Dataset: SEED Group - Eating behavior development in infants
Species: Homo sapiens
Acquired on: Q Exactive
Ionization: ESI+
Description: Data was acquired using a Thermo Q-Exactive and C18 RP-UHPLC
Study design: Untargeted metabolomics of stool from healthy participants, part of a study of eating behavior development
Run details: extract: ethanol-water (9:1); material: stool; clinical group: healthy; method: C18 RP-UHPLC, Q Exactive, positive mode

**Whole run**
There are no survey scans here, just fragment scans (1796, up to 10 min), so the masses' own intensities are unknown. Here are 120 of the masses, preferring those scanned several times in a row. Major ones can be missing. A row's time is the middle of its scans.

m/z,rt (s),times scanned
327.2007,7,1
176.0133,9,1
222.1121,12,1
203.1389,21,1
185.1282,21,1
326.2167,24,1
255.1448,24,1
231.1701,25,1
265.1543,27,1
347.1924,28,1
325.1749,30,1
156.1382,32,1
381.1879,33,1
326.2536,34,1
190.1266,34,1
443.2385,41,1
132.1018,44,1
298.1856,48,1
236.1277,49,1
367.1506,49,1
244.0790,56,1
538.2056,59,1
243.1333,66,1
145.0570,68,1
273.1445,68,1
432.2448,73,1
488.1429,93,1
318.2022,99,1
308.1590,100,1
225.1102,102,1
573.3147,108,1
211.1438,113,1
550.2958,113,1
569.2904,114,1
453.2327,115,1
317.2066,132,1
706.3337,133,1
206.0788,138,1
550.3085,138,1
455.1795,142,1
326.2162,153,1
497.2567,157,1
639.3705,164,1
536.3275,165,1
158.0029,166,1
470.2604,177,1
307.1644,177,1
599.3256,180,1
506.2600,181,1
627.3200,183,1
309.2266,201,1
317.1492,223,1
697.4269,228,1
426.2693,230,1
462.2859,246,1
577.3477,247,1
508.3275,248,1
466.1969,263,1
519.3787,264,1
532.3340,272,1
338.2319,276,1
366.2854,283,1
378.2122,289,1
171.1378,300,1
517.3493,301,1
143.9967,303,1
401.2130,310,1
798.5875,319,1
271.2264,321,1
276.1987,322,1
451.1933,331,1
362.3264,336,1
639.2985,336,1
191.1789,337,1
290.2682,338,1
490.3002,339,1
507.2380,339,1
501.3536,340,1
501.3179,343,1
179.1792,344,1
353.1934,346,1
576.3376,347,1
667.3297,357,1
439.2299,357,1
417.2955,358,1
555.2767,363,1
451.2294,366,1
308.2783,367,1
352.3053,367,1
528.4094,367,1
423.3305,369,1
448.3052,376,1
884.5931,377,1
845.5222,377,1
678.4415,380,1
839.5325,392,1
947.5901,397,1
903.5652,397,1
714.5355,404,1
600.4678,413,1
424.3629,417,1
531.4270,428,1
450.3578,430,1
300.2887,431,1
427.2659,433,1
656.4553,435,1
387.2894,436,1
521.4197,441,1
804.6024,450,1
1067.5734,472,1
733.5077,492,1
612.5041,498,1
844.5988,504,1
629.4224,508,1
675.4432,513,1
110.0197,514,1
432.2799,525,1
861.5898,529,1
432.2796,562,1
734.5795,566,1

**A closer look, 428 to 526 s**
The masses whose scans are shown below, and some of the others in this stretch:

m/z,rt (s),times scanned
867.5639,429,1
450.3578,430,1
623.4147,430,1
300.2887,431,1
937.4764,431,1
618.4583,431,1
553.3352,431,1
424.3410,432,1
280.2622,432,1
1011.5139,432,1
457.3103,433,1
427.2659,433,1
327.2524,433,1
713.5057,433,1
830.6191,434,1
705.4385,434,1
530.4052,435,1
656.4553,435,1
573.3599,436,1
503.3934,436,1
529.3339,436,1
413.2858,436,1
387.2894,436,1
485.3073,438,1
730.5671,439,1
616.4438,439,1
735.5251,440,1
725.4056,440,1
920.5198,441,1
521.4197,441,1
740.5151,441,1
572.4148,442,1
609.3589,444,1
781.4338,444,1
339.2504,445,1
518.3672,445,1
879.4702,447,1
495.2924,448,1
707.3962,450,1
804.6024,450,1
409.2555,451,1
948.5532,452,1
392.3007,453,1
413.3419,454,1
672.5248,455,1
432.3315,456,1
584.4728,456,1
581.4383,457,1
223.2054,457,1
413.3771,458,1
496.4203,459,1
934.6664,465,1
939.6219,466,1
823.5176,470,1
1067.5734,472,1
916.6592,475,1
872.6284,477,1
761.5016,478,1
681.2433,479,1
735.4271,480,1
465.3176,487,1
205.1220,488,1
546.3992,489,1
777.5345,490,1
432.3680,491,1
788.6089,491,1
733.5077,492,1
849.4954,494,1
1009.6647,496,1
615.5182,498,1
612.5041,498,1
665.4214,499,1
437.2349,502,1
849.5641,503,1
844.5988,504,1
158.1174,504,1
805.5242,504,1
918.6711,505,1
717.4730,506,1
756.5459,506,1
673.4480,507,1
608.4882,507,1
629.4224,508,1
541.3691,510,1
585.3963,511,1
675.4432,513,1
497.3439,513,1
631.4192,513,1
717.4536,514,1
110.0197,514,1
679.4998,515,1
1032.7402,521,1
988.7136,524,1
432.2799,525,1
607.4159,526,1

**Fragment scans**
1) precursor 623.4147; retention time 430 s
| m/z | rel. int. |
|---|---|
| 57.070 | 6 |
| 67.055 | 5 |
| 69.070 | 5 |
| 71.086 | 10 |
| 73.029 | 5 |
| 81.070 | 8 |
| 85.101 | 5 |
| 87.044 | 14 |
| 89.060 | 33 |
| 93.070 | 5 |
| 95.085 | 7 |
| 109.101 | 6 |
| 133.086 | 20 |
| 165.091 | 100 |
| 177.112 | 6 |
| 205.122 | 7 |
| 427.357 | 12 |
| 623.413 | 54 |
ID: Ion formula probably C33H60NaO9+. Another ion of the same compound would help confirm this.
Fragment ions: 57.070 C4H9+; 67.055 C5H7+; 69.070 C5H9+; 71.086 C5H11+; 73.029 C3H5O2+; 81.070 C6H9+; 85.101 C6H13+; 87.044 C4H7O2+; 93.070 C7H9+; 95.085 C7H11+; 109.101 C8H13+; 165.091 C10H13O2+; 205.122 C13H17O2+; 427.357 C27H48NaO2+; 623.413 precursor

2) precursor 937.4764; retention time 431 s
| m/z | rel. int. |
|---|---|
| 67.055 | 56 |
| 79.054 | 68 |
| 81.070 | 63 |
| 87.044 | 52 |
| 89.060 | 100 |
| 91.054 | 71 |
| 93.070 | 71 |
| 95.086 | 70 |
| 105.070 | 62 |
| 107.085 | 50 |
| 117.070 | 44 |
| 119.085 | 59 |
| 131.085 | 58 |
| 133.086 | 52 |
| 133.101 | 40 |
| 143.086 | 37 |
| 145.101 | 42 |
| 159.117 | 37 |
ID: By mass alone: 159.117 C12H15+, 145.101 C11H13+, 143.086 C11H11+, 131.085 C10H11+, 119.085 C9H11+, 117.070 C9H9+, 107.085 C8H11+, 105.070 C8H9+, 95.086 C7H11+, 93.070 C7H9+, 91.054 C7H7+, 89.060 C4H9O2+, 87.044 C4H7O2+, 81.070 C6H9+, 79.054 C6H7+, 67.055 C5H7+. Often a marker: 91.054 (benzyl or tropylium), 89.060 (polyethylene glycol unit); isomers are possible.

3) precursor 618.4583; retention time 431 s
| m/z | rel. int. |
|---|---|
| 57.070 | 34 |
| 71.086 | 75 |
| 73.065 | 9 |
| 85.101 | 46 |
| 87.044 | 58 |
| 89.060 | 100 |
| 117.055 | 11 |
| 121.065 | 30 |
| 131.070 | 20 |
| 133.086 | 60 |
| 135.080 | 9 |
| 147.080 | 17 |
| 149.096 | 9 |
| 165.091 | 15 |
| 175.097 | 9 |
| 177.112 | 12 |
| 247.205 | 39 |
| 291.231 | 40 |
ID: Ion formula probably C33H64NO9+.
Fragment ions: 57.070 C4H9+; 71.086 C5H11+; 73.065 C4H9O+; 85.101 C6H13+; 87.044 C4H7O2+; 117.055 C5H9O3+; 121.065 C8H9O+; 131.070 C6H11O3+; 135.080 C9H11O+; 147.080 C10H11O+; 149.096 C10H13O+; 165.091 C10H13O2+; 175.097 C8H15O4+; 247.205 C17H27O+; 291.231 C19H31O2+

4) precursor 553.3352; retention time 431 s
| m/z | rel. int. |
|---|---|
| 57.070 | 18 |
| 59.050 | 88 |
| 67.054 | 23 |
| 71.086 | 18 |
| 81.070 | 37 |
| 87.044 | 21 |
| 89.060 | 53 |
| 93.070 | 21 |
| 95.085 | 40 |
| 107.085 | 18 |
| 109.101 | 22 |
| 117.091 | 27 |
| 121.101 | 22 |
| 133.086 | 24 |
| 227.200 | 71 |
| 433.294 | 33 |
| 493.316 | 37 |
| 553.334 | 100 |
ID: Ion C28H50NaO9+, likely [M+Na]+ of C28H50O9; structure open.
Fragment ions: 57.070 C4H9+; 59.050 C3H7O+; 67.054 C5H7+; 71.086 C5H11+; 81.070 C6H9+; 87.044 C4H7O2+; 89.060 C4H9O2+; 93.070 C7H9+; 95.085 C7H11+; 107.085 C8H11+; 109.101 C8H13+; 117.091 C6H13O2+; 121.101 C9H13+; 227.200 C14H27O2+; 493.316 C28H45O7+; 553.334 precursor

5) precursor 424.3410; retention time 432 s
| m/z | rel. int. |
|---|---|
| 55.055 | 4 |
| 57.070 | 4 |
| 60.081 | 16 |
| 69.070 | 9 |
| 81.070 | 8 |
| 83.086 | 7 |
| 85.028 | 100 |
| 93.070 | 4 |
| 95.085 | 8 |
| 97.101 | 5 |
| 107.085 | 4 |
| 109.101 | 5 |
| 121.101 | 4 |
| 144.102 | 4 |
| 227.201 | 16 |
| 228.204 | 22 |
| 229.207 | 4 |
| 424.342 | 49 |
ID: Composition C25H46NO4+; not identified further. Class: Fatty Acyls.
Fragment ions: 55.055 C4H7+; 60.081 C3H10N+; 69.070 C5H9+; 81.070 C6H9+; 83.086 C6H11+; 85.028 C4H5O2+; 95.085 C7H11+; 97.101 C7H13+; 107.085 C8H11+; 109.101 C8H13+; 121.101 C9H13+; 227.201 C14H27O2+; 424.342 precursor

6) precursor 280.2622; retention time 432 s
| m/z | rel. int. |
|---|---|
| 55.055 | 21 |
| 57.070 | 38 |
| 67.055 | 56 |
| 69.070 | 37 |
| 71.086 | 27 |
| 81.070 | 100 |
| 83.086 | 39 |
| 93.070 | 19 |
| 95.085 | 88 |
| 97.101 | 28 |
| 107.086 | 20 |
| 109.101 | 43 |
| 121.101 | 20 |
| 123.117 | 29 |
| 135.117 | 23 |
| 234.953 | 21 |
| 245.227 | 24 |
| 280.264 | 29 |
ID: Tentatively the lipid FA 18:2 amide (C18H33NO, [M+H]+).
Fragment ions: 55.055 C4H7+; 57.070 C4H9+; 67.055 C5H7+; 69.070 C5H9+; 71.086 C5H11+; 81.070 C6H9+; 83.086 C6H11+; 93.070 C7H9+; 95.085 C7H11+; 97.101 C7H13+; 107.086 C8H11+; 109.101 C8H13+; 121.101 C9H13+; 123.117 C9H15+; 135.117 C10H15+; 245.227 C18H29+ (H2O + NH3 lost); 280.264 precursor

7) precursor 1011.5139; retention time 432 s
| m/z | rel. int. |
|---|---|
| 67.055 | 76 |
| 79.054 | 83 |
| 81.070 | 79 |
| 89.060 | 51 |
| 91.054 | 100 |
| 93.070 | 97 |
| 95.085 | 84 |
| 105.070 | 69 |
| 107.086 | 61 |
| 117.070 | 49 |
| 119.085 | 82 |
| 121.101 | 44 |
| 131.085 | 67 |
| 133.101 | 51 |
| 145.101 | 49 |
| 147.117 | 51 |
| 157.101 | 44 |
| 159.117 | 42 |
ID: Ion formula probably C49H80NaO20+. Another ion of the same compound would help confirm this.
Fragment ions: 67.055 C5H7+; 79.054 C6H7+; 81.070 C6H9+; 89.060 C4H9O2+; 91.054 C7H7+; 93.070 C7H9+; 95.085 C7H11+; 105.070 C8H9+; 107.086 C8H11+; 117.070 C9H9+; 119.085 C9H11+; 121.101 C9H13+; 131.085 C10H11+; 145.101 C11H13+; 147.117 C11H15+; 157.101 C12H13+; 159.117 C12H15+

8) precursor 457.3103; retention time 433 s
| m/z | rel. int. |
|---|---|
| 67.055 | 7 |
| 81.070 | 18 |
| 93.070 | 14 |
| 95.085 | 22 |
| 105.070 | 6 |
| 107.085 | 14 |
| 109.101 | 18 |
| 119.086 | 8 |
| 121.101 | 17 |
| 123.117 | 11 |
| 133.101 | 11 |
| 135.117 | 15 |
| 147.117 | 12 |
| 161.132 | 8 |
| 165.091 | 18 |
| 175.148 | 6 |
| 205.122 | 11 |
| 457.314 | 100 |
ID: Ranked ion formulas (unconfirmed): C32H41O2+ 0.76. Assuming C32H41O2+: assigned ions: 205.122 C13H17O2+, 175.148 C13H19+, 165.091 C10H13O2+, 161.132 C12H17+, 147.117 C11H15+, 135.117 C10H15+, 123.117 C9H15+, 121.101 C9H13+, 119.086 C9H11+, 109.101 C8H13+, 107.085 C8H11+, 105.070 C8H9+, 95.085 C7H11+, 93.070 C7H9+, 81.070 C6H9+, 67.055 C5H7+.

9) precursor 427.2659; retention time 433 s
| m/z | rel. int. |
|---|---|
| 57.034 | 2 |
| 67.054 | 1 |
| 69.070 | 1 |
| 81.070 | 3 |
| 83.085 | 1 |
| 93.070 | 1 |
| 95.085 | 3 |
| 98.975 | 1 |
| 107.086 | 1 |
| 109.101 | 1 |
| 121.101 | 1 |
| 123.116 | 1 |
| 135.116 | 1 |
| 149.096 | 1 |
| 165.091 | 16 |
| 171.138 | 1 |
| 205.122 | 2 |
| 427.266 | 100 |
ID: Ion formula probably C21H40NaO7+. Another ion of the same compound would help confirm this.
Fragment ions: 57.034 C3H5O+; 67.054 C5H7+; 69.070 C5H9+; 81.070 C6H9+; 83.085 C6H11+; 93.070 C7H9+; 95.085 C7H11+; 107.086 C8H11+; 109.101 C8H13+; 121.101 C9H13+; 123.116 C9H15+; 135.116 C10H15+; 149.096 C10H13O+; 165.091 C10H13O2+; 171.138 C10H19O2+; 205.122 C13H17O2+; 427.266 precursor

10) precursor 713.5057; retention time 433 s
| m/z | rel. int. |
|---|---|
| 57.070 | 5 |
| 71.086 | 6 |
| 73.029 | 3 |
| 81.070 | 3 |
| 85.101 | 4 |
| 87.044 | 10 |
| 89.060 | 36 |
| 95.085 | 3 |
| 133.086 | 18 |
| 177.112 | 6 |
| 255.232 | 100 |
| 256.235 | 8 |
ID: Tentatively CCCCCCCCCCCCCC(=O)OCCOCCOCCOCCOCCOCCOCCOCCOCCOCCOCCO or a related isomer (C36H72O13, [M+H]+). This scan alone may not settle the call.
Fragment ions: 57.070 C4H9+; 71.086 C5H11+; 85.101 C6H13+; 87.044 C4H7O2+; 89.060 C4H9O2+; 177.112 C8H17O4+; 255.232 C16H31O2+

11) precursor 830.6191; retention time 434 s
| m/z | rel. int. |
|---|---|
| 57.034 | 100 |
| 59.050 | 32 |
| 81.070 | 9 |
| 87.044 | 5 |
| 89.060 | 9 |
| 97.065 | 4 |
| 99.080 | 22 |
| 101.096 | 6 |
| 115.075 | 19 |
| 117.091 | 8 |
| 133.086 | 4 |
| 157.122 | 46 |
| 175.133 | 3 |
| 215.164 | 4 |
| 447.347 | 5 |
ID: Ion formula probably C42H88NO14+.
Chance of each structure for C42H84O14 [M+NH4]+: C=CCOCC(C)OCC(C)OCC(C)OCC(C)OCC(C)OCC(C)OCC(C)OCC(C)OCC(C)OCC(C)OCC(C)OCC(C)OCC(C)O (in silico): 0.08; C=CCOC(C)COC(C)COC(C)COC(C)COC(C)COC(C)COC(C)COC(C)COC(C)COC(C)COC(C)COC(C)COC(C)CO (in silico): 0.05; something else: 0.87
Fragment ions: 57.034 C3H5O+; 59.050 C3H7O+; 81.070 C6H9+; 87.044 C4H7O2+; 89.060 C4H9O2+; 99.080 C6H11O+; 101.096 C6H13O+; 115.075 C6H11O2+; 117.091 C6H13O2+; 157.122 C9H17O2+; 215.164 C12H23O3+; 447.347 C28H47O4+

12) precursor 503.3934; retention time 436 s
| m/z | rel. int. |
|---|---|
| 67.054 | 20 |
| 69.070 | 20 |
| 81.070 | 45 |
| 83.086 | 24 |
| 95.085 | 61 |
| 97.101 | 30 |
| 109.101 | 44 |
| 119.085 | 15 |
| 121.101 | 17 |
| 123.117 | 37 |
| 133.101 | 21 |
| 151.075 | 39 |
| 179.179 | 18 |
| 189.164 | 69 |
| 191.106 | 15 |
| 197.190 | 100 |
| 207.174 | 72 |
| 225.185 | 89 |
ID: Ion formula probably C28H55O7+.
Chance of each structure for C28H54O7 [M+H]+: CCCC(O)CCCCCCCC(O)CC(=O)OC(CCCCCCCC(O)CCC)CC(=O)O: 0.14; bhas#40, CC(CCCCCCCCCCCCCCCCCC(O)CC(=O)O)OC1OC(C)C(O)CC1O: 0.10; bhos#40, CC1OC(OCCCCCCCCCCCCCCCCCCCC(O)CC(=O)O)C(O)CC1O: 0.09; CCCC(O)CCCCCCCC(O)CC(=O)OC(CCC)CCCCCCCC(O)CC(=O)O: 0.07; something else: 0.60
Fragment ions: 67.054 C5H7+; 69.070 C5H9+; 81.070 C6H9+; 83.086 C6H11+; 95.085 C7H11+; 97.101 C7H13+; 109.101 C8H13+; 119.085 C9H11+; 121.101 C9H13+; 123.117 C9H15+; 151.075 C9H11O2+; 179.179 C13H23+; 189.164 C14H21+; 191.106 C12H15O2+; 197.190 C13H25O+; 207.174 C14H23O+; 225.185 C14H25O2+

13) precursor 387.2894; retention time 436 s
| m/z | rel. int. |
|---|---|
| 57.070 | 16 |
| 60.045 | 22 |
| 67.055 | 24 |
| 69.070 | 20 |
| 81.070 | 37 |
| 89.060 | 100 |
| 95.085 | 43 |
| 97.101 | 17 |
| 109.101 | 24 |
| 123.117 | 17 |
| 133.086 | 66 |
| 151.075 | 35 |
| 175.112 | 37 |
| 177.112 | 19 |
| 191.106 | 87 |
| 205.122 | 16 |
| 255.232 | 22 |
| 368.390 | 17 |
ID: Ion formula probably C25H39O3+.
Fragment ions: 57.070 C4H9+; 67.055 C5H7+; 69.070 C5H9+; 81.070 C6H9+; 95.085 C7H11+; 97.101 C7H13+; 109.101 C8H13+; 123.117 C9H15+; 151.075 C9H11O2+; 175.112 C12H15O+; 191.106 C12H15O2+; 205.122 C13H17O2+; 255.232 C16H31O2+

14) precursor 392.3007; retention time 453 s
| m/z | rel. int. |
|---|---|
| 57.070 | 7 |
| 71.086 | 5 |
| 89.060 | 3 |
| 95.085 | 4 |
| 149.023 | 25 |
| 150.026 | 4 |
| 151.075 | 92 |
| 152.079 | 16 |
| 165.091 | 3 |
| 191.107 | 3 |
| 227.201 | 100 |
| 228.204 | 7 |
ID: Ranked ion formulas (unconfirmed): C20H42NO6+ 0.63. The first would be C20H38O6 as [M+NH4]+. Assuming C20H42NO6+: assigned product ions: 227.201 C14H27O2+, 151.075 C9H11O2+, 71.086 C5H11+, 57.070 C4H9+.

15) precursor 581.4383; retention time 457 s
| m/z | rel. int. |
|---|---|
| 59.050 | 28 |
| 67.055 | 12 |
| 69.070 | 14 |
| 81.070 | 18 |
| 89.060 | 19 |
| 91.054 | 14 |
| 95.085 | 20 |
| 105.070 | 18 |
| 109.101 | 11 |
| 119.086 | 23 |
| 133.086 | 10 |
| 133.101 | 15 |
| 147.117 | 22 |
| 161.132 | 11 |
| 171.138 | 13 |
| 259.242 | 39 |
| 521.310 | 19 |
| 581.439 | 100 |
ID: By mass alone: 161.132 C12H17+, 147.117 C11H15+, 119.086 C9H11+, 109.101 C8H13+, 105.070 C8H9+, 95.085 C7H11+, 91.054 C7H7+, 89.060 C4H9O2+, 81.070 C6H9+, 69.070 C5H9+, 67.055 C5H7+, 59.050 C3H7O+. Often a marker: 91.054 (benzyl or tropylium), 89.060 (polyethylene glycol unit); isomers are possible. Ranked ion formulas (unconfirmed): C34H61O7+ 0.28.

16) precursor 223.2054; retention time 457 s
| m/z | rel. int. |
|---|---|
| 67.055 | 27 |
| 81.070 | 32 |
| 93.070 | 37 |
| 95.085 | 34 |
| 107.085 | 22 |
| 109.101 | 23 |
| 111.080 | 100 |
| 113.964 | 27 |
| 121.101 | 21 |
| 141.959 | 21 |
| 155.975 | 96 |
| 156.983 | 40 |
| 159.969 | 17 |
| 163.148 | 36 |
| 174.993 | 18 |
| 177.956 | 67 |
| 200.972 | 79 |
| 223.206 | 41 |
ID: Ion C15H27O+, likely [M+H]+ of C15H26O; structure open. Much of the strong signal is not assigned to this ion.

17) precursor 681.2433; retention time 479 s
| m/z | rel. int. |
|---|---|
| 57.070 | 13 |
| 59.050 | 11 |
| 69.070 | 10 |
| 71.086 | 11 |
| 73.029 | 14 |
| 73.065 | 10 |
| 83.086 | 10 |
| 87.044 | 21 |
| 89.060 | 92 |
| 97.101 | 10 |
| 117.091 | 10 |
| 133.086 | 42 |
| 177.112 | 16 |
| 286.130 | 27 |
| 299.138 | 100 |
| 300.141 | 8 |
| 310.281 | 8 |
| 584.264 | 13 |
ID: By mass alone: 117.091 C6H13O2+, 97.101 C7H13+, 89.060 C4H9O2+, 87.044 C4H7O2+, 83.086 C6H11+, 73.065 C4H9O+, 73.029 C3H5O2+, 71.086 C5H11+, 69.070 C5H9+, 59.050 C3H7O+, 57.070 C4H9+. Often a marker: 89.060 (polyethylene glycol unit); isomers are possible. Ranked ion formulas (unconfirmed): C38H37N2O10+ 0.10.

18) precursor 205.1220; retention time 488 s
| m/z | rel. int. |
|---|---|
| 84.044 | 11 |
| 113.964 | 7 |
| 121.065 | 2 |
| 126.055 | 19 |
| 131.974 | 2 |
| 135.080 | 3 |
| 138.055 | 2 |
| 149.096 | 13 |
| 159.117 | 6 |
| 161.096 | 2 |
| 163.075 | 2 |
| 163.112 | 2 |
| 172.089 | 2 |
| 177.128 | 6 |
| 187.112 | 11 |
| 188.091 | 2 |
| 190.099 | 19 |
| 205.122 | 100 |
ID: Ion C13H17O2+, likely [M+H]+ of C13H16O2; structure open.
Chance of each structure for C13H16O2 [M+H]+: 2,5,7,8-tetramethyl-2H-chromen-6-ol, Cc1c(C)c2c(c(C)c1O)C=CC(C)O2: 0.41; 5-methoxy-2,6,7-trimethyl-2,3-dihydroinden-1-one, COc1cc2c(c(C)c1C)C(=O)C(C)C2: 0.06; something else: 0.53
Fragment ions: 121.065 C8H9O+ (C5H8O lost); 135.080 C9H11O+ (C4H6O lost); 149.096 C10H13O+ (C3H4O lost); 159.117 C12H15+ (CH2O2 lost); 161.096 C11H13O+ (C2H4O lost); 163.075 C10H11O2+ (C3H6 lost); 163.112 C11H15O+ (C2H2O lost); 177.128 C12H17O+ (CO lost); 187.112 C13H15O+ (H2O lost); 190.099 C12H14O2+•; 205.122 precursor

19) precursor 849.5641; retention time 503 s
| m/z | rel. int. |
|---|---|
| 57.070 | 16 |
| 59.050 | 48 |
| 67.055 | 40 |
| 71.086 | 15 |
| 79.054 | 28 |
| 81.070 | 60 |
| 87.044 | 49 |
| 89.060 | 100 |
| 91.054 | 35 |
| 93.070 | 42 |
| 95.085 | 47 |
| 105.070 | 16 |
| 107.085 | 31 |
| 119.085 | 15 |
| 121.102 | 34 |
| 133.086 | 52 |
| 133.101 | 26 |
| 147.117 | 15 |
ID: Ion formula probably C45H82N2NaO9S+. Another ion of the same compound would help confirm this.
Fragment ions: 57.070 C4H9+; 59.050 C3H7O+; 67.055 C5H7+; 71.086 C5H11+; 79.054 C6H7+; 81.070 C6H9+; 87.044 C4H7O2+; 91.054 C7H7+; 93.070 C7H9+; 95.085 C7H11+; 105.070 C8H9+; 107.085 C8H11+; 119.085 C9H11+; 121.102 C9H13+; 147.117 C11H15+

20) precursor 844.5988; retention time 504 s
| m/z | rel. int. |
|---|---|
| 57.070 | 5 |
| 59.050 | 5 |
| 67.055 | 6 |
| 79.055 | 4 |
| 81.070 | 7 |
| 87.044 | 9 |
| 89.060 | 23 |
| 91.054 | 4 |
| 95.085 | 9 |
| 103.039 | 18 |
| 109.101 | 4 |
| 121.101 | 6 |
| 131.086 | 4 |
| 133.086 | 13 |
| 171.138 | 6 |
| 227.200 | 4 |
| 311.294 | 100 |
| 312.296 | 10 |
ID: Tentatively CCCCCCCCCCCCCCCCCC(=O)OCCOCCOCCOCCOCCOCCOCCOCCOCCOCCOCCOCC(=O)O or a related isomer (C42H82O15, [M+NH4]+). Class: Carboxylic acids and derivatives.
Fragment ions: 57.070 C4H9+; 59.050 C3H7O+; 67.055 C5H7+; 81.070 C6H9+; 87.044 C4H7O2+; 89.060 C4H9O2+; 91.054 C7H7+; 95.085 C7H11+; 103.039 C4H7O3+; 121.101 C9H13+; 171.138 C10H19O2+; 227.200 C14H27O2+; 311.294 C20H39O2+

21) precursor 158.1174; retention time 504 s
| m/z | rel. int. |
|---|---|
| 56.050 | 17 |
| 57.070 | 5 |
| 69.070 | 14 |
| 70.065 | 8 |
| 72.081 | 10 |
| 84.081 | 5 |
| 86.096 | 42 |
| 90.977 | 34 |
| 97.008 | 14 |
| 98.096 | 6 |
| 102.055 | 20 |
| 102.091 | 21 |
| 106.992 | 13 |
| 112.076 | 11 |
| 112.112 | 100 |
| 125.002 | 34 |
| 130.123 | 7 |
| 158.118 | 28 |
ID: Ion C8H16NO2+, likely [M+H]+ of C8H15NO2; structure open.
Fragment ions: 56.050 C3H6N+; 57.070 C4H9+; 69.070 C5H9+ (C3H7NO2 lost); 70.065 C4H8N+ (C4H8O2 lost); 72.081 C4H10N+ (C4H6O2 lost); 84.081 C5H10N+ (C3H6O2 lost); 86.096 C5H12N+ (C3H4O2 lost); 98.096 C6H12N+ (C2H4O2 lost); 102.055 C4H8NO2+ (C4H8 lost); 102.091 C5H12NO+ (C3H4O lost); 112.076 C6H10NO+ (C2H6O lost); 112.112 C7H14N+ (CH2O2 lost); 130.123 C7H16NO+ (CO lost); 158.118 precursor

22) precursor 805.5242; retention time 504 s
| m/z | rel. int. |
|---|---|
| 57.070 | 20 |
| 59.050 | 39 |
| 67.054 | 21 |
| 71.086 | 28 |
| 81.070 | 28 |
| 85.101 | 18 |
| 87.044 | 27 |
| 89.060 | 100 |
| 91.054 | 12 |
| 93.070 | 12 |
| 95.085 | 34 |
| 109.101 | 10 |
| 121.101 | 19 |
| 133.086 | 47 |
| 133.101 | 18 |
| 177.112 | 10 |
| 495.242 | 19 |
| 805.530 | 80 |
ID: Ion C40H78NaO14+, likely [M+Na]+ of C40H78O14; structure open. This scan alone may not settle the call.
Chance of each structure for C40H78O14 [M+Na]+: CCCCCCCCCCCCCCCCCC(=O)OCCOCCOCCOCCOCCOCCOCCOCCOCCOCCOCC(=O)O: 0.39; something else: 0.61
Fragment ions: 57.070 C4H9+; 59.050 C3H7O+; 67.054 C5H7+; 71.086 C5H11+; 81.070 C6H9+; 85.101 C6H13+; 87.044 C4H7O2+; 89.060 C4H9O2+; 91.054 C7H7+; 93.070 C7H9+; 95.085 C7H11+; 109.101 C8H13+; 121.101 C9H13+; 177.112 C8H17O4+; 805.530 precursor

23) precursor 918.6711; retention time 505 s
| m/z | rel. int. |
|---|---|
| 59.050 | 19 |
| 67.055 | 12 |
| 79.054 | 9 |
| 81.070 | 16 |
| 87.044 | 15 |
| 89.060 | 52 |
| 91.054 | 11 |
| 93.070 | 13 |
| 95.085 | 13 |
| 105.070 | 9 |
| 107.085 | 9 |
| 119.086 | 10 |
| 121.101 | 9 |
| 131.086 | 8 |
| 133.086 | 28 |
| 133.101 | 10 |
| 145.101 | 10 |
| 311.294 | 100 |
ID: Tentatively CCCCCCCCCCCCCCCCCC(=O)OCCOCCOCCOCCOCCOCCOCCOCCOCCOCCOCCOCCOCCOCCO or a related isomer (C46H92O16, [M+NH4]+).
Fragment ions: 59.050 C3H7O+; 67.055 C5H7+; 79.054 C6H7+; 81.070 C6H9+; 87.044 C4H7O2+; 89.060 C4H9O2+; 91.054 C7H7+; 93.070 C7H9+; 95.085 C7H11+; 105.070 C8H9+; 107.085 C8H11+; 119.086 C9H11+; 121.101 C9H13+; 131.086 C10H11+; 145.101 C11H13+; 311.294 C20H39O2+

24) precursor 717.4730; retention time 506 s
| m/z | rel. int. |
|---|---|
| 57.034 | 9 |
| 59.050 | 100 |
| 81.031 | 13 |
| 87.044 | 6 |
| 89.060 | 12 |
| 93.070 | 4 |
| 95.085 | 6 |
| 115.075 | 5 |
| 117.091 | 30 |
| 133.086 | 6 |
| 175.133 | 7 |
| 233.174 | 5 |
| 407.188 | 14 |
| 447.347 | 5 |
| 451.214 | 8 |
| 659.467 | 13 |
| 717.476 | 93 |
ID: Tentatively CCCCCCCCCCCCCCCCCC(=O)OCCOCCOCCOCCOCCOCCOCCOCCOCC(=O)O or a related isomer (C36H70O12, [M+Na]+).
Fragment ions: 57.034 C3H5O+; 59.050 C3H7O+; 81.031 C3H6NaO+; 87.044 C4H7O2+; 89.060 C4H9O2+; 93.070 C7H9+; 95.085 C7H11+; 115.075 C6H11O2+; 117.091 C6H13O2+; 175.133 C9H19O3+; 233.174 C12H25O4+; 407.188 C16H32NaO10+; 451.214 C18H36NaO11+; 659.467 C34H68NaO10+ (C2H2O2 lost); 717.476 precursor

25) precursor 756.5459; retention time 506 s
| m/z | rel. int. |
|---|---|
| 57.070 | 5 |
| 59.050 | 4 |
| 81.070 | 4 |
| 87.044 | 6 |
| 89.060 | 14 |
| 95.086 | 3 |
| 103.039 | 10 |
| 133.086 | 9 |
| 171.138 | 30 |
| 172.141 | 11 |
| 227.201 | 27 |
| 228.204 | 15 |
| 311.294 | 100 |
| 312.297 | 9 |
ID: Tentatively CCCCCCCCCCCCCCCCCC(=O)OCCOCCOCCOCCOCCOCCOCCOCCOCCOCC(=O)O or a related isomer (C38H74O13, [M+NH4]+). Class: Carboxylic acids and derivatives.
Fragment ions: 57.070 C4H9+; 59.050 C3H7O+; 87.044 C4H7O2+; 89.060 C4H9O2+; 103.039 C4H7O3+; 171.138 C10H19O2+; 227.201 C14H27O2+; 311.294 C20H39O2+

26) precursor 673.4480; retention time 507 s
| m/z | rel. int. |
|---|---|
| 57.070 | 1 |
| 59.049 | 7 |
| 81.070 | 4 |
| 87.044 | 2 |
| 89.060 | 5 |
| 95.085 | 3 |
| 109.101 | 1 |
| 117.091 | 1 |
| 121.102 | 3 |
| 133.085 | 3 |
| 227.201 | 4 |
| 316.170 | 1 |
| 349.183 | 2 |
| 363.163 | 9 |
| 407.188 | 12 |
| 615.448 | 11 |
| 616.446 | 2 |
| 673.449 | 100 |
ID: Tentatively CCCCCCCCCCCCCCCCCC(=O)OCCOCCOCCOCCOCCOCCOCCOCC(=O)O or a related isomer (C34H66O11, [M+Na]+). Class: Carboxylic acids and derivatives.
Fragment ions: 57.070 C4H9+; 59.049 C3H7O+; 81.070 C6H9+; 87.044 C4H7O2+; 89.060 C4H9O2+; 95.085 C7H11+; 109.101 C8H13+; 117.091 C6H13O2+; 121.102 C9H13+; 227.201 C14H27O2+; 349.183 C14H30NaO8+; 363.163 C14H28NaO9+; 407.188 C16H32NaO10+; 615.448 C34H63O9+; 673.449 precursor

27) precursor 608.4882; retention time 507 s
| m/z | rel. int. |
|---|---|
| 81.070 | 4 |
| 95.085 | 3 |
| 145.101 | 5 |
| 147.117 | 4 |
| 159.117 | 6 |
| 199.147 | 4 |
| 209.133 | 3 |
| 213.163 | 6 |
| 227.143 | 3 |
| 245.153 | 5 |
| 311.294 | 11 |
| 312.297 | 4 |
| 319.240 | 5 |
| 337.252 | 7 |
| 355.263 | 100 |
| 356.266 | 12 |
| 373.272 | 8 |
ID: Ion formula probably C36H66NO6+. Much of the strong signal is not assigned to this ion.

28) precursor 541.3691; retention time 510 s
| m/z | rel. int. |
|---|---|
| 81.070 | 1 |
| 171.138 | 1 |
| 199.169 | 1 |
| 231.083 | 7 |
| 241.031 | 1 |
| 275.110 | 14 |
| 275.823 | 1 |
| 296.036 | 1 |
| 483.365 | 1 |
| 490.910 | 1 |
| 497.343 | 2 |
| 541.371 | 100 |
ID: Tentatively CCCCCCCCCCCCCCCCCC(=O)OCCOCCOCCOCCOCC(=O)O or a related isomer (C28H54O8, [M+Na]+). This scan alone may not settle the call.
Fragment ions: 81.070 C6H9+; 171.138 C10H19O2+; 199.169 C12H23O2+; 231.083 C8H16NaO6+; 275.110 C10H20NaO7+; 497.343 C26H50NaO7+ (C2H4O lost); 541.371 precursor

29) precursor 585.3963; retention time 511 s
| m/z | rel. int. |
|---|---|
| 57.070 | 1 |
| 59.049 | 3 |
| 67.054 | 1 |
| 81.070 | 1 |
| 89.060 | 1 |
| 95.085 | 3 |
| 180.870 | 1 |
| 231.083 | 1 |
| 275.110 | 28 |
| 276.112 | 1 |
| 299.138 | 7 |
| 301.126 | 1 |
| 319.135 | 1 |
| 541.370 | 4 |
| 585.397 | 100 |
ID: Tentatively CCCCCCCCCCCCCCCCCC(=O)OCCOCCOCCOCCOCCOCC(=O)O or a related isomer (C30H58O9, [M+Na]+). Class: Carboxylic acids and derivatives.
Fragment ions: 57.070 C4H9+; 59.049 C3H7O+; 81.070 C6H9+; 89.060 C4H9O2+; 95.085 C7H11+; 231.083 C8H16NaO6+; 275.110 C10H20NaO7+; 541.370 C28H54NaO8+ (C2H4O lost); 585.397 precursor

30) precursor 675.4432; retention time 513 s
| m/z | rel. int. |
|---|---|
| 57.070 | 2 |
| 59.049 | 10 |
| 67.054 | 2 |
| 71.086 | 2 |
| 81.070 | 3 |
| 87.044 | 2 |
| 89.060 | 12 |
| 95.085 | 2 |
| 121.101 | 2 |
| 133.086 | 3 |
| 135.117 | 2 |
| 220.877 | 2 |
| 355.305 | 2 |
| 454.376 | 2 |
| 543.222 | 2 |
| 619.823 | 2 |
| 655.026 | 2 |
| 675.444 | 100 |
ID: By mass alone: 135.117 C10H15+, 121.101 C9H13+, 95.085 C7H11+, 89.060 C4H9O2+, 87.044 C4H7O2+, 81.070 C6H9+, 71.086 C5H11+, 67.054 C5H7+, 59.049 C3H7O+, 57.070 C4H9+. Often a marker: 89.060 (polyethylene glycol unit); isomers are possible.

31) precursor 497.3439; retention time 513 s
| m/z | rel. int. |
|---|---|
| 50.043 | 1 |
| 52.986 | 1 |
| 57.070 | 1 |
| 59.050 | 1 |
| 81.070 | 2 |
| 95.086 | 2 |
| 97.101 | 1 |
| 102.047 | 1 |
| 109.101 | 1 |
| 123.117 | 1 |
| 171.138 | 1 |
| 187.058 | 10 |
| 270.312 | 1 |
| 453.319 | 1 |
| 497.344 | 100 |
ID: Ion C26H50NaO7+, likely [M+Na]+ of C26H50O7; structure open.
Fragment ions: 57.070 C4H9+; 59.050 C3H7O+; 81.070 C6H9+; 95.086 C7H11+; 97.101 C7H13+; 109.101 C8H13+; 123.117 C9H15+; 171.138 C10H19O2+; 187.058 C6H12NaO5+; 497.344 precursor

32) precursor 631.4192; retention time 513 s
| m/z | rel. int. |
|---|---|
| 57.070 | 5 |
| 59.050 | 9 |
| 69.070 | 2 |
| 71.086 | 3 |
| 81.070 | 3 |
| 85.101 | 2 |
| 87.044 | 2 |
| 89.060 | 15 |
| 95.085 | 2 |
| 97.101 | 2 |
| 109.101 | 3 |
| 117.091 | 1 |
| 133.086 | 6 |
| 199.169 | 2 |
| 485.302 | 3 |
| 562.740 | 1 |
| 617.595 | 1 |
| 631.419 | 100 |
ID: Ranked ion formulas (unconfirmed): C37H59O8+ 0.58. The first would be C37H58O8 as [M+H]+. Assuming C37H59O8+: assigned product ions: 199.169 C12H23O2+, 117.091 C6H13O2+, 109.101 C8H13+, 97.101 C7H13+, 95.085 C7H11+, 87.044 C4H7O2+, 85.101 C6H13+, 81.070 C6H9+, 71.086 C5H11+, 69.070 C5H9+, 59.050 C3H7O+, 57.070 C4H9+.

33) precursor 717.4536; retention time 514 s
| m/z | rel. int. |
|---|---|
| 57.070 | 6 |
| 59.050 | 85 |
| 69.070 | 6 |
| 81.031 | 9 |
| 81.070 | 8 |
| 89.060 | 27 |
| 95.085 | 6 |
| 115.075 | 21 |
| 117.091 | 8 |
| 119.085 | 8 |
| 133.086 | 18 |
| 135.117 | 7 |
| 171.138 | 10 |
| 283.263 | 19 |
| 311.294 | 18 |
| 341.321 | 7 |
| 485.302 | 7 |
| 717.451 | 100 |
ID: By mass alone: 171.138 C10H19O2+, 135.117 C10H15+, 119.085 C9H11+, 115.075 C6H11O2+, 95.085 C7H11+, 89.060 C4H9O2+, 81.070 C6H9+, 69.070 C5H9+, 59.050 C3H7O+, 57.070 C4H9+. Often a marker: 89.060 (polyethylene glycol unit); isomers are possible. Ranked ion formulas (unconfirmed): C39H66NaO10+ 0.10.

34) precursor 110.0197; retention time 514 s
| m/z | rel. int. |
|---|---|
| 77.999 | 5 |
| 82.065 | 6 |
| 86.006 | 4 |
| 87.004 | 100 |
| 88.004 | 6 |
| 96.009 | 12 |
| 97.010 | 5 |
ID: Likely inorganic or metal-containing ion.

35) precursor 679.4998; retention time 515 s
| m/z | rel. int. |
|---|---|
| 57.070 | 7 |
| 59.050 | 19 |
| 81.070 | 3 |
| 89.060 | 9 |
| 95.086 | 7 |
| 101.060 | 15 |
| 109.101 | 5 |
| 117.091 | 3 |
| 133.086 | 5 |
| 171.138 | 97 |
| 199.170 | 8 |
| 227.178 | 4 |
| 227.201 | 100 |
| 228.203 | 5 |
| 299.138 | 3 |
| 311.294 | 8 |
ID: [M+H]+ of C36H70O11; probably CCCCCCCCCCCC(=O)OCCOCCOCCOCCOCCOCCOCCOCCOC(=O)CCCCCCC or a near isomer.
Fragment ions: 57.070 C4H9+; 59.050 C3H7O+; 89.060 C4H9O2+; 95.086 C7H11+; 101.060 C5H9O2+; 109.101 C8H13+; 171.138 C10H19O2+; 199.170 C12H23O2+; 227.201 C14H27O2+; 311.294 C20H39O2+

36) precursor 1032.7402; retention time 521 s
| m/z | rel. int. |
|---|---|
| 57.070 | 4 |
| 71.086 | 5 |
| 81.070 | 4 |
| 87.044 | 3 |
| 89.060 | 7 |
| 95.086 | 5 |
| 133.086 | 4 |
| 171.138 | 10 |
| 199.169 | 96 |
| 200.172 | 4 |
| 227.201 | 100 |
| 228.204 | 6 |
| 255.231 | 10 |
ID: By mass alone: 95.086 C7H11+, 89.060 C4H9O2+, 71.086 C5H11+.

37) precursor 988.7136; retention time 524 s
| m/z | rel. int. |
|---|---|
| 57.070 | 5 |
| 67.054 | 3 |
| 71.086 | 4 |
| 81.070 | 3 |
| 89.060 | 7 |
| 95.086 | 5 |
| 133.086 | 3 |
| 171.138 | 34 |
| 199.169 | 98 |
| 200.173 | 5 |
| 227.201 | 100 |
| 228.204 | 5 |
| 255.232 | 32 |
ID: Ion C50H102NO17+, likely [M+NH4]+ of C50H98O17; structure open.
Chance of each structure for C50H98O17 [M+NH4]+: CCCCCCCCCCCC(=O)OCCOCCOCCOCCOCCOCCOCCOCCOCCOCCOCCOCCOCCOCCOC(=O)CCCCCCCCC (in silico): 0.16; something else: 0.84
Fragment ions: 57.070 C4H9+; 89.060 C4H9O2+; 95.086 C7H11+; 171.138 C10H19O2+; 199.169 C12H23O2+; 227.201 C14H27O2+; 255.232 C16H31O2+

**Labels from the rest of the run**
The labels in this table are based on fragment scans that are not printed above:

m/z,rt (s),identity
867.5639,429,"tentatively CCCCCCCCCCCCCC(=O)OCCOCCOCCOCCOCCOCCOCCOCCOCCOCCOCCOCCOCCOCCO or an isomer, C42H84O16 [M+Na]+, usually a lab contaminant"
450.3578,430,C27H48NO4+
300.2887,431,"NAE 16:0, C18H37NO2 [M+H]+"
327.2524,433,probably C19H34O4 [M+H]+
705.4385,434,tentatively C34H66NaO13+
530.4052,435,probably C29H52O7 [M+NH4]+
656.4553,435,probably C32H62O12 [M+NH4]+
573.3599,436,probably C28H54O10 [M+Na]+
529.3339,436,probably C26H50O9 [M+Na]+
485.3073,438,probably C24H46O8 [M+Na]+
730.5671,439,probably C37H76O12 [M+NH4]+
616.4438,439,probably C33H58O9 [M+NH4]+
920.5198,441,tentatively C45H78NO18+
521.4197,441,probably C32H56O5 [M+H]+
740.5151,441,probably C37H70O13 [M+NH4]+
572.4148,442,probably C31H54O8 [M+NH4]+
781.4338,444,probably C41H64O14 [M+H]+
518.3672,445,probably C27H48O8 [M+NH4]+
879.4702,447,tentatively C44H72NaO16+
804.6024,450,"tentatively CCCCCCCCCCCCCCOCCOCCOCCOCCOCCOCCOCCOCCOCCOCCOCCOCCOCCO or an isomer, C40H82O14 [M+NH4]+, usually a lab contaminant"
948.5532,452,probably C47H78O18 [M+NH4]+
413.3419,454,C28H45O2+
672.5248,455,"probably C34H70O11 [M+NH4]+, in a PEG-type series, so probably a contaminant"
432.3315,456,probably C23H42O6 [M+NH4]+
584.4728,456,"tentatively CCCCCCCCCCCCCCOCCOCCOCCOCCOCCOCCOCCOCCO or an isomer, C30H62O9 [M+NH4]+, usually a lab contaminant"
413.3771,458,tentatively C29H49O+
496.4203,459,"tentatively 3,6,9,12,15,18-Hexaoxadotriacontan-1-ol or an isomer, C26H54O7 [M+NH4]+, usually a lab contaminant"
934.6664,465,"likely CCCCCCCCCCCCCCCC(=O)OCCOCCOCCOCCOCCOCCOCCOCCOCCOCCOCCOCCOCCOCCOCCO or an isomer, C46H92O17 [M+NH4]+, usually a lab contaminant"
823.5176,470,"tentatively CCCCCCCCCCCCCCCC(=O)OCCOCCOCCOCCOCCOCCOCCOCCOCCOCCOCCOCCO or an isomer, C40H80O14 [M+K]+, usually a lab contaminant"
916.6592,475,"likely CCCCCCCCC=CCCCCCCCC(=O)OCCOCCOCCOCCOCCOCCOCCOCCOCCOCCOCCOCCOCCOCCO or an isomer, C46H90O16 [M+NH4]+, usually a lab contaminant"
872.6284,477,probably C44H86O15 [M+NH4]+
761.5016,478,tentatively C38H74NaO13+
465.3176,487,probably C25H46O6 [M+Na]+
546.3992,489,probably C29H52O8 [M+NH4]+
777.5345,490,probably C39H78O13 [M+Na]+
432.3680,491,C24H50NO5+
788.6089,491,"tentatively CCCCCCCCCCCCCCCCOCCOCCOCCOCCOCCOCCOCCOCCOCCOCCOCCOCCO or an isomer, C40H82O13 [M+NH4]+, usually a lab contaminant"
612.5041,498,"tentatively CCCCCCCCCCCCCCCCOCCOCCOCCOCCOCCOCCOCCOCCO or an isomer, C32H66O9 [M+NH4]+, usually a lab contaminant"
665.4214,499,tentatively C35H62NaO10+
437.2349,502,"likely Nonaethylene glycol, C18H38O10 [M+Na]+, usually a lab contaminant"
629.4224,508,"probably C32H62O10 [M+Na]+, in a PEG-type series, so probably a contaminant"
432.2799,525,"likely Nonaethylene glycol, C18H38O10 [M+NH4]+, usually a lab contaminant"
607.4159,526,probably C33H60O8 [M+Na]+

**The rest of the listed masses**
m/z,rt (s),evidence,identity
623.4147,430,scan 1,tentatively C33H60NaO9+
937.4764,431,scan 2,unknown
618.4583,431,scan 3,tentatively C33H64NO9+
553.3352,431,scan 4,probably C28H50O9 [M+Na]+
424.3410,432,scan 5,C25H46NO4+
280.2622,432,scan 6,"tentatively FA 18:2 amide, C18H33NO [M+H]+"
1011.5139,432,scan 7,tentatively C49H80NaO20+
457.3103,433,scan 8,unknown
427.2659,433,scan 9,tentatively C21H40NaO7+
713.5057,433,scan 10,"tentatively CCCCCCCCCCCCCC(=O)OCCOCCOCCOCCOCCOCCOCCOCCOCCOCCOCCO or an isomer, C36H72O13 [M+H]+, usually a lab contaminant"
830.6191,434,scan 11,tentatively C42H88NO14+
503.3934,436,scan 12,tentatively C28H55O7+
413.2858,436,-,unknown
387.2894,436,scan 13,tentatively C25H39O3+
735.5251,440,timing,probably [M+Na]+ of the molecule that gives 730.5671 (C37H76O12)
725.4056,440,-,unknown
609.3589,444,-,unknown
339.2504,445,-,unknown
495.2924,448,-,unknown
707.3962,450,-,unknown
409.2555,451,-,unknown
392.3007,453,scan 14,unknown
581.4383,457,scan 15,unknown
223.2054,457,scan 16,probably C15H26O [M+H]+ (the spectrum may be mixed)
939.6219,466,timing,"probably [M+Na]+ of the molecule that gives 934.6664 (C46H92O17), usually a lab contaminant"
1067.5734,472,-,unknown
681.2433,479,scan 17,unknown
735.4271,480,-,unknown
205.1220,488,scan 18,probably C13H16O2 [M+H]+
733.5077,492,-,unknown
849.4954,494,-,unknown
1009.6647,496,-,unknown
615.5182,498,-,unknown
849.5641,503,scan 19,tentatively C45H82N2NaO9S+
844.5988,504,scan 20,"tentatively CCCCCCCCCCCCCCCCCC(=O)OCCOCCOCCOCCOCCOCCOCCOCCOCCOCCOCCOCC(=O)O or an isomer, C42H82O15 [M+NH4]+, usually a lab contaminant"
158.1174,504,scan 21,probably C8H15NO2 [M+H]+
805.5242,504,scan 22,probably C40H78O14 [M+Na]+
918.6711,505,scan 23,"tentatively CCCCCCCCCCCCCCCCCC(=O)OCCOCCOCCOCCOCCOCCOCCOCCOCCOCCOCCOCCOCCOCCO or an isomer, C46H92O16 [M+NH4]+, usually a lab contaminant"
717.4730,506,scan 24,"tentatively CCCCCCCCCCCCCCCCCC(=O)OCCOCCOCCOCCOCCOCCOCCOCCOCC(=O)O or an isomer, C36H70O12 [M+Na]+, usually a lab contaminant"
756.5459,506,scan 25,"tentatively CCCCCCCCCCCCCCCCCC(=O)OCCOCCOCCOCCOCCOCCOCCOCCOCCOCC(=O)O or an isomer, C38H74O13 [M+NH4]+, usually a lab contaminant"
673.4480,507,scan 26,"tentatively CCCCCCCCCCCCCCCCCC(=O)OCCOCCOCCOCCOCCOCCOCCOCC(=O)O or an isomer, C34H66O11 [M+Na]+, usually a lab contaminant"
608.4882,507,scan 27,tentatively C36H66NO6+ (the spectrum may be mixed)
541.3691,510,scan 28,"tentatively CCCCCCCCCCCCCCCCCC(=O)OCCOCCOCCOCCOCC(=O)O or an isomer, C28H54O8 [M+Na]+, usually a lab contaminant"
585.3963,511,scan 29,"tentatively CCCCCCCCCCCCCCCCCC(=O)OCCOCCOCCOCCOCCOCC(=O)O or an isomer, C30H58O9 [M+Na]+, usually a lab contaminant"
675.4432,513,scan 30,unknown
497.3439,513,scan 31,probably C26H50O7 [M+Na]+
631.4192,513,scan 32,unknown
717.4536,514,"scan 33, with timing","probably [M+K]+ of the molecule that gives 679.4998 (C36H70O11), usually a lab contaminant"
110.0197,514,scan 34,probably an inorganic or metal-containing ion
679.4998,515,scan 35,"likely CCCCCCCCCCCC(=O)OCCOCCOCCOCCOCCOCCOCCOCCOC(=O)CCCCCCC or an isomer, C36H70O11 [M+H]+, usually a lab contaminant"
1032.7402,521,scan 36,unknown
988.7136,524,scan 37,probably C50H98O17 [M+NH4]+

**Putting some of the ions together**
- At 439 s, 2 masses probably come from one molecule, C37H76O12: 730.5671 [M+NH4]+ and 735.5251 [M+Na]+.
- At 465 s, 2 masses probably come from one molecule, likely CCCCCCCCCCCCCCCC(=O)OCCOCCOCCOCCOCCOCCOCCOCCOCCOCCOCCOCCOCCOCCOCCO or an isomer (C46H92O17), usually a lab contaminant: 934.6664 [M+NH4]+ and 939.6219 [M+Na]+.
- At 515 s, 2 masses probably come from one molecule, likely CCCCCCCCCCCC(=O)OCCOCCOCCOCCOCCOCCOCCOCCOC(=O)CCCCCCC or an isomer (C36H70O11), usually a lab contaminant: 679.4998 [M+H]+ and 717.4536 [M+K]+.